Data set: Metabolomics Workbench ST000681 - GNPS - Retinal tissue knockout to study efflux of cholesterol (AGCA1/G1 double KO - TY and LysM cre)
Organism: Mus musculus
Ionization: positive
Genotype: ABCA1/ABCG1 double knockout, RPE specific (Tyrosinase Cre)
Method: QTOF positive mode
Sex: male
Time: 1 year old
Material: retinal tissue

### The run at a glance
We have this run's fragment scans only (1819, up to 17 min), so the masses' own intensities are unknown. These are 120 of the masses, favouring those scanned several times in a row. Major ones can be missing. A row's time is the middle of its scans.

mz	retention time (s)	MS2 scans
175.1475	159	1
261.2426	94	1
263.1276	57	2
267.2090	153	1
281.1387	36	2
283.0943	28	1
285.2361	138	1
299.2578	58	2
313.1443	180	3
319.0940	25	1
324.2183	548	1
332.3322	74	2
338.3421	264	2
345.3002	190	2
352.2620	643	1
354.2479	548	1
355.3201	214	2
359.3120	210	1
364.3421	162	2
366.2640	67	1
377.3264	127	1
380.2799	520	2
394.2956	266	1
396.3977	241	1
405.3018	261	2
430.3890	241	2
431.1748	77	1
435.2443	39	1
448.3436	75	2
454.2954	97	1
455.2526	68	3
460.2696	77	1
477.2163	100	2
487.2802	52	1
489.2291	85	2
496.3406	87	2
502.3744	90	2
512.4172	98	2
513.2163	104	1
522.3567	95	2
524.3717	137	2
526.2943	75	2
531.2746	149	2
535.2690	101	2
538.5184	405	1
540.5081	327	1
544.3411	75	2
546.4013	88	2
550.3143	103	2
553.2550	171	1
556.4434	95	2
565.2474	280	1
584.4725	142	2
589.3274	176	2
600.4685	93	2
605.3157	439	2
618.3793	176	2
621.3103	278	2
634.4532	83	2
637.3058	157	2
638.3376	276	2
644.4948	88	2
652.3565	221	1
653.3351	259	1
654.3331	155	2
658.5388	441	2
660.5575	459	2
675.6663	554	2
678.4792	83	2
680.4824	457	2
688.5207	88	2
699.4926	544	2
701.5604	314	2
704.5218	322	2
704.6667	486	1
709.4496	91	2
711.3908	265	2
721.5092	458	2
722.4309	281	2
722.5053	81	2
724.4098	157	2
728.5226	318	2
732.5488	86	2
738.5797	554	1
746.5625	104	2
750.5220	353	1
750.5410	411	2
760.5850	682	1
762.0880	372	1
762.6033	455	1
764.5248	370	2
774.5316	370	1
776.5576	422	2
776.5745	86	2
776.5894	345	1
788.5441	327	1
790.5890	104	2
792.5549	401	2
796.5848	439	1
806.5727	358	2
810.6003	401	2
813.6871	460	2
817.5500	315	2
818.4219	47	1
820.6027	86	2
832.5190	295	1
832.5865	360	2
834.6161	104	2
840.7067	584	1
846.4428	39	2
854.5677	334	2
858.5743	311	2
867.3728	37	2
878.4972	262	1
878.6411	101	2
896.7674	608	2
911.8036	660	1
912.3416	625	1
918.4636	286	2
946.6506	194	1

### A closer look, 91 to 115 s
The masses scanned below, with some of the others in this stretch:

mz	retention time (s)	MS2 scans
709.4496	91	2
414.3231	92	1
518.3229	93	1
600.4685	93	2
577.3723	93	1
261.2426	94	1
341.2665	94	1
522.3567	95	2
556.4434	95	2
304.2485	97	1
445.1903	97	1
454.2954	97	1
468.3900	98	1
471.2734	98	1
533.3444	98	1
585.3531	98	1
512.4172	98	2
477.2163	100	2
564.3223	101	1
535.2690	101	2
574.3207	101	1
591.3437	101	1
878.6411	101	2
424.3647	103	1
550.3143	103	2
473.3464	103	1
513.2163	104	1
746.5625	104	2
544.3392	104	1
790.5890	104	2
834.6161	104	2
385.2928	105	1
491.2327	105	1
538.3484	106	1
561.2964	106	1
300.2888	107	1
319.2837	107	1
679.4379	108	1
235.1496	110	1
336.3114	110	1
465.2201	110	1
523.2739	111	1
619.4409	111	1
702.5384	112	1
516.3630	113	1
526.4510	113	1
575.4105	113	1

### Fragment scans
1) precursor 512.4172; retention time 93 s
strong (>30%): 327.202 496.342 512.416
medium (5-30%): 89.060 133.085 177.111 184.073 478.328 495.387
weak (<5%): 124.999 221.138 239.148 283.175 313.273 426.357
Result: C26H58NO8+; most likely C26H54O8 as [M+NH4]+. No structure assigned. Class: Organooxygen compounds.
Peaks:
- m/z 89.060 C4H9O2+
- m/z 133.085 C6H13O3+
- m/z 177.111 C8H17O4+
- m/z 327.202 C14H31O8+
- m/z 495.387 C26H55O8+ (NH3 lost)
- m/z 512.416 C26H58NO8+ (precursor)
Possible structures for C26H54O8 [M+NH4]+ (probability):
- Dodecylheptaglycol, CCCCCCCCCCCCOCCOCCOCCOCCOCCOCCOCCO 0.24
- CCCCCCCCCCC(C)OCCOCCOCCOCCOCCOCCOCCO (in silico) 0.04
- CCCCCCCC(CCCC)OCCOCCOCCOCCOCCOCCOCCO 0.04
- something else 0.68

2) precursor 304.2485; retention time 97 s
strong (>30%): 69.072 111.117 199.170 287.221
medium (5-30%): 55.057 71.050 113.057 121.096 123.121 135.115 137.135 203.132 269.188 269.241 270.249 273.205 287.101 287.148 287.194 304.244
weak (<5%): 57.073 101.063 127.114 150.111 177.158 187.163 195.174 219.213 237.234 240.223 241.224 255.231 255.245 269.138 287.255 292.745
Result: Neutral losses: NH3 to 287.221, CH5N to 273.205. Low-mass fragments fit 111.117 C8H15+, 71.050 C4H7O+.

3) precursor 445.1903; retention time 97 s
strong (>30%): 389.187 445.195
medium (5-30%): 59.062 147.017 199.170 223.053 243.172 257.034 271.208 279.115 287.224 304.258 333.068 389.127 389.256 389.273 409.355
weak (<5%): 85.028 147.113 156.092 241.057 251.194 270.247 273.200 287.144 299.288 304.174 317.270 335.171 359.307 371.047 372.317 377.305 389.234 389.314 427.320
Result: Neutral losses: C4H8 to 389.127. Low-mass fragments fit 85.028 C4H5O2+. Candidate ion formulas, none certain: C22H29N4O4S+ 0.15.

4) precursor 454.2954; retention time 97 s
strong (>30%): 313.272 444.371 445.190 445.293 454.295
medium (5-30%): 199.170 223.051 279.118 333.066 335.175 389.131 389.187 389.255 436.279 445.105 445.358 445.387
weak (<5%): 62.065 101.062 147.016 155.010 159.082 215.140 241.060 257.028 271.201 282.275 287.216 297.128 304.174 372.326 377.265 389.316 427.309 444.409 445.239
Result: Lipid: LPE 16:0 (C21H44NO7P, [M+H]+). Branching and the place of the chain on the backbone are not determined.
Peaks:
- m/z 199.170 C12H23O2+
- m/z 223.051 C11H12O3P+
- m/z 313.272 C19H37O3+
- m/z 436.279 C21H43NO6P+ (H2O lost)
- m/z 454.295 C21H45NO7P+ (precursor)

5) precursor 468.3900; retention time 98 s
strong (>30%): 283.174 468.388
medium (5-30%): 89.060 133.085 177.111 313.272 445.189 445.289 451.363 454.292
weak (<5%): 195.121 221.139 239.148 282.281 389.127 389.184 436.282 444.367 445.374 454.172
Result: C24H54NO7+; most likely C24H50O7 as [M+NH4]+. No structure assigned. Class: Organooxygen compounds.
Peaks:
- m/z 283.174 C12H27O7+
- m/z 451.363 C24H51O7+ (NH3 lost)
- m/z 468.388 C24H54NO7+ (precursor)
Possible structures for C24H50O7 [M+NH4]+ (probability):
- Hexaethylene glycol monododecyl ether, CCCCCCCCCCCCOCCOCCOCCOCCOCCOCCO 0.45
- CCCCCCCCCCC(C)OCCOCCOCCOCCOCCOCCO (in silico) 0.04
- CCCCCCCC(CCCC)OCCOCCOCCOCCOCCOCCO 0.03
- something else 0.48

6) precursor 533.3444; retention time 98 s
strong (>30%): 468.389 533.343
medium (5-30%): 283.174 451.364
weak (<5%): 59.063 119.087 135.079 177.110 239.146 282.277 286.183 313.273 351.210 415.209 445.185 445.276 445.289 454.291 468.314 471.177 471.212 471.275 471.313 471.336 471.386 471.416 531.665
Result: Elutes with scan 1, and together they fit one molecule, C26H54O8, as [M+NH4]+ there and [M+K]+ here. So this ion is probably C26H54KO8+.

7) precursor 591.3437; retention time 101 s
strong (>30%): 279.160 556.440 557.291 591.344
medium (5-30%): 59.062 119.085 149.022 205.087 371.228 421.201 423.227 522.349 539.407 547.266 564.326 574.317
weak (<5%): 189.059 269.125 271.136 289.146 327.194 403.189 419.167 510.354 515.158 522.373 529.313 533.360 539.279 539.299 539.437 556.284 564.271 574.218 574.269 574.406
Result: Neutral losses: NH3 to 574.317. Low-mass fragments fit 119.085 C9H11+.

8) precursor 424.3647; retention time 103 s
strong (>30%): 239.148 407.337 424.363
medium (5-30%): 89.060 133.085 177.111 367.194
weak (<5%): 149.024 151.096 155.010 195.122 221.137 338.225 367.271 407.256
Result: [M+NH4]+ of C22H46O6; probably Laureth-5, CCCCCCCCCCCCOCCOCCOCCOCCOCCO or a near isomer. Class: Organooxygen compounds.
Peaks:
- m/z 239.148 C10H23O6+
- m/z 407.337 C22H47O6+ (NH3 lost)
- m/z 424.363 C22H50NO6+ (precursor)

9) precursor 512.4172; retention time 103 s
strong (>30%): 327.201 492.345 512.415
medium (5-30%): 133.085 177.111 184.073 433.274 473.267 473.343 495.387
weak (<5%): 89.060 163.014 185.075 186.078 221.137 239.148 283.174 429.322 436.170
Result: C26H58NO8+; most likely C26H54O8 as [M+NH4]+. No structure assigned.

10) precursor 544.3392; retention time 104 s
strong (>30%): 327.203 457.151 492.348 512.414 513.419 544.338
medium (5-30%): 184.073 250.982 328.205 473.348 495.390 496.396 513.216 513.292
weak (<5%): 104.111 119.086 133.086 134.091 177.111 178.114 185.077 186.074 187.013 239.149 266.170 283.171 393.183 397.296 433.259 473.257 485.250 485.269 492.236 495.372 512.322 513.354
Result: Ion formula C26H52NNaO7P+; adduct and structure open. This scan alone may not settle the call. Some main peaks are unassigned, so the spectrum may be mixed.

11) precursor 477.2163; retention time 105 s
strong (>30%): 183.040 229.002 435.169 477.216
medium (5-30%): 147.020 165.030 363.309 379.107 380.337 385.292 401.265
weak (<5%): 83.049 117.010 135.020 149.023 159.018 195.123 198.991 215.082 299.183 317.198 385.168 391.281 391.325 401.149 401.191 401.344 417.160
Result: Tentative composition C22H39O7P2+.
Peaks:
- m/z 147.020 C5H8O3P+
- m/z 229.002 C5H11O6P2+
- m/z 379.107 C15H25O7P2+ (C7H14 lost)
- m/z 435.169 C19H33O7P2+ (C3H6 lost)
- m/z 477.216 C22H39O7P2+ (precursor)

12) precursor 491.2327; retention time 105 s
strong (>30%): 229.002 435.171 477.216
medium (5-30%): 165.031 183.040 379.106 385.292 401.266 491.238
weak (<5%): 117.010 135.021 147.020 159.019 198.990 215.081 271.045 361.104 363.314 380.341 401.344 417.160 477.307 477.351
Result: Tentative composition C23H41O7P2+.
Peaks:
- m/z 147.020 C5H8O3P+
- m/z 165.031 C5H10O4P+
- m/z 229.002 C5H11O6P2+
- m/z 379.106 C15H25O7P2+
- m/z 435.171 C19H33O7P2+ (C4H8 lost)
- m/z 477.216 C22H39O7P2+ (CH2 lost)
- m/z 491.238 C23H41O7P2+ (precursor)

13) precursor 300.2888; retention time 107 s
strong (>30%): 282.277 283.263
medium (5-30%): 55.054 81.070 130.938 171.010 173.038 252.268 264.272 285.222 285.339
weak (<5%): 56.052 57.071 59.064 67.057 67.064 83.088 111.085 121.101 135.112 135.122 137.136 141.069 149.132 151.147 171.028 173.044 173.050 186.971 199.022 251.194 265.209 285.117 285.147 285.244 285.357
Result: C18H38NO2+; most likely C18H37NO2 as [M+H]+. No structure assigned.
Peaks:
- m/z 55.054 C4H7+
- m/z 81.070 C6H9+
- m/z 252.268 C17H34N+ (CH4O2 lost)
- m/z 282.277 C18H36NO+ (H2O lost)
- m/z 283.263 C18H35O2+ (NH3 lost)

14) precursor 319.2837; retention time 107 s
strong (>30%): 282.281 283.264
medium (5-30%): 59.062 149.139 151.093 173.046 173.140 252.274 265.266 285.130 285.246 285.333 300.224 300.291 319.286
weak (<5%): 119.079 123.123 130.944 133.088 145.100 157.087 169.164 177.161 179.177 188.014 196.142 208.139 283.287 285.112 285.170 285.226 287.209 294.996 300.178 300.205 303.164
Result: Neutral losses: 2 H2O to 283.264. Low-mass fragments fit 59.062 C2H7N2+.

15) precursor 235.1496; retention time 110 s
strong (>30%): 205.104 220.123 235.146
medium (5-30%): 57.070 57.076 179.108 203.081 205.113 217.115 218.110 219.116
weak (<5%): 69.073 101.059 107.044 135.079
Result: Tentative composition C18H19+. May be an in-source fragment.
Peaks:
- m/z 57.070 C4H9+
- m/z 219.116 C17H15+ (CH4 lost)
- m/z 235.146 C18H19+ (precursor)

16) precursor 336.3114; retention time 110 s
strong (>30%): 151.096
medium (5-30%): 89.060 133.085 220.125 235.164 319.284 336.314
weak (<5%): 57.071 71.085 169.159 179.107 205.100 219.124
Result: [M+NH4]+ of C18H38O4; probably Triethylene Glycol Monododecyl Ether, CCCCCCCCCCCCOCCOCCOCCO or a near isomer. Class: Organooxygen compounds.
Peaks:
- m/z 151.096 C6H15O4+
- m/z 319.284 C18H39O4+ (NH3 lost)
- m/z 336.314 C18H42NO4+ (precursor)

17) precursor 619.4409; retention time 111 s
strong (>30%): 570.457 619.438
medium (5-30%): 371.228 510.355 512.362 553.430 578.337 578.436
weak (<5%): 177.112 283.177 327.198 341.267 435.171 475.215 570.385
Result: Tentative composition C31H64NaO10+. This ion alone may not settle the call.

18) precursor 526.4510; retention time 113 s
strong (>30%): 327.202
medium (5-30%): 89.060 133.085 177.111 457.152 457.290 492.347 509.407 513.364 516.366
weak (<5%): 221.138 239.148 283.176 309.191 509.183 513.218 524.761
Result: Low-mass fragments fit 89.060 C4H9O2+. Candidate ion formulas, none certain: C31H60NO5+ 0.17.

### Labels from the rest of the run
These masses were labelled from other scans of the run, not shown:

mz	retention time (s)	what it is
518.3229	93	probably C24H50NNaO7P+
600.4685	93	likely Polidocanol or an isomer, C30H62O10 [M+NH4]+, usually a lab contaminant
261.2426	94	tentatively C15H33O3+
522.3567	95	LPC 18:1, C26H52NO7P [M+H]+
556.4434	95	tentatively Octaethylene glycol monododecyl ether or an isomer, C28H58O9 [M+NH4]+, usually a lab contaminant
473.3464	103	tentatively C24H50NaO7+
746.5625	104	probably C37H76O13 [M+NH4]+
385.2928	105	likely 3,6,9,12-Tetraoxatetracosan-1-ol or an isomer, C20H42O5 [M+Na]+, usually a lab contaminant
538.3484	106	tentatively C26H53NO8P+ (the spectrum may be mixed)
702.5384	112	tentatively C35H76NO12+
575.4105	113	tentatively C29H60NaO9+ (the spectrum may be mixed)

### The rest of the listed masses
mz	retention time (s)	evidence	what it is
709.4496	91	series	probably a PEG-type polymer or detergent, in a series 44.026 Da apart in neutral mass
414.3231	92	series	probably a PEG-type polymer or detergent, in a series 44.026 Da apart in neutral mass
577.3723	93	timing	probably [M+K]+ of the molecule that gives 556.4434 (tentatively Octaethylene glycol monododecyl ether or an isomer), usually a lab contaminant
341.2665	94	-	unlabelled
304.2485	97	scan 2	unlabelled
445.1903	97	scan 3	unlabelled
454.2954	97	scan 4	LPE 16:0, C21H44NO7P [M+H]+
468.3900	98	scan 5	probably C24H50O7 [M+NH4]+, in a PEG-type series, so probably a contaminant
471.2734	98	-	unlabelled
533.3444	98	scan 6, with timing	probably [M+K]+ of the molecule that gives 512.4172 (C26H54O8), in a PEG-type series, so probably a contaminant
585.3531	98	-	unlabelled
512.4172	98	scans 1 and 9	probably C26H54O8 [M+NH4]+, in a PEG-type series, so probably a contaminant
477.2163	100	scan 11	tentatively C22H39O7P2+
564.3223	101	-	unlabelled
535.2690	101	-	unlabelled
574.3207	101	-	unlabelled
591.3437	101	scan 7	unlabelled
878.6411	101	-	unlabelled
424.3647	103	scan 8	likely Laureth-5 or an isomer, C22H46O6 [M+NH4]+, usually a lab contaminant
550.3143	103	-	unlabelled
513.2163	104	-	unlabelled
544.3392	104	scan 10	probably C26H52NNaO7P+ (the spectrum may be mixed)
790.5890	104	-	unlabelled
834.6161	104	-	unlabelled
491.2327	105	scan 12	tentatively C23H41O7P2+
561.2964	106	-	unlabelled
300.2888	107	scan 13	probably C18H37NO2 [M+H]+
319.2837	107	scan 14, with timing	probably [M+H]+ of the molecule that gives 336.3114 (likely Triethylene Glycol Monododecyl Ether or an isomer), usually a lab contaminant
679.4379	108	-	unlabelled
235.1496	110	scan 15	tentatively C18H19+
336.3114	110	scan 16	likely Triethylene Glycol Monododecyl Ether or an isomer, C18H38O4 [M+NH4]+, usually a lab contaminant
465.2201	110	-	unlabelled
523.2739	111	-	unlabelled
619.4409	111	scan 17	tentatively C31H64NaO10+
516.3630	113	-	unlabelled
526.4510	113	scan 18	unlabelled

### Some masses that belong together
- At 95 s, 2 masses probably come from one molecule, tentatively Octaethylene glycol monododecyl ether or an isomer (C28H58O9), usually a lab contaminant: 556.4434 [M+NH4]+ and 577.3723 [M+K]+.
- At 98 s, 2 masses probably come from one molecule, C26H54O8, in a PEG-type series, so probably a contaminant: 512.4172 [M+NH4]+ and 533.3444 [M+K]+.
- At 110 s, 2 masses probably come from one molecule, likely Triethylene Glycol Monododecyl Ether or an isomer (C18H38O4), usually a lab contaminant: 336.3114 [M+NH4]+ and 319.2837 [M+H]+.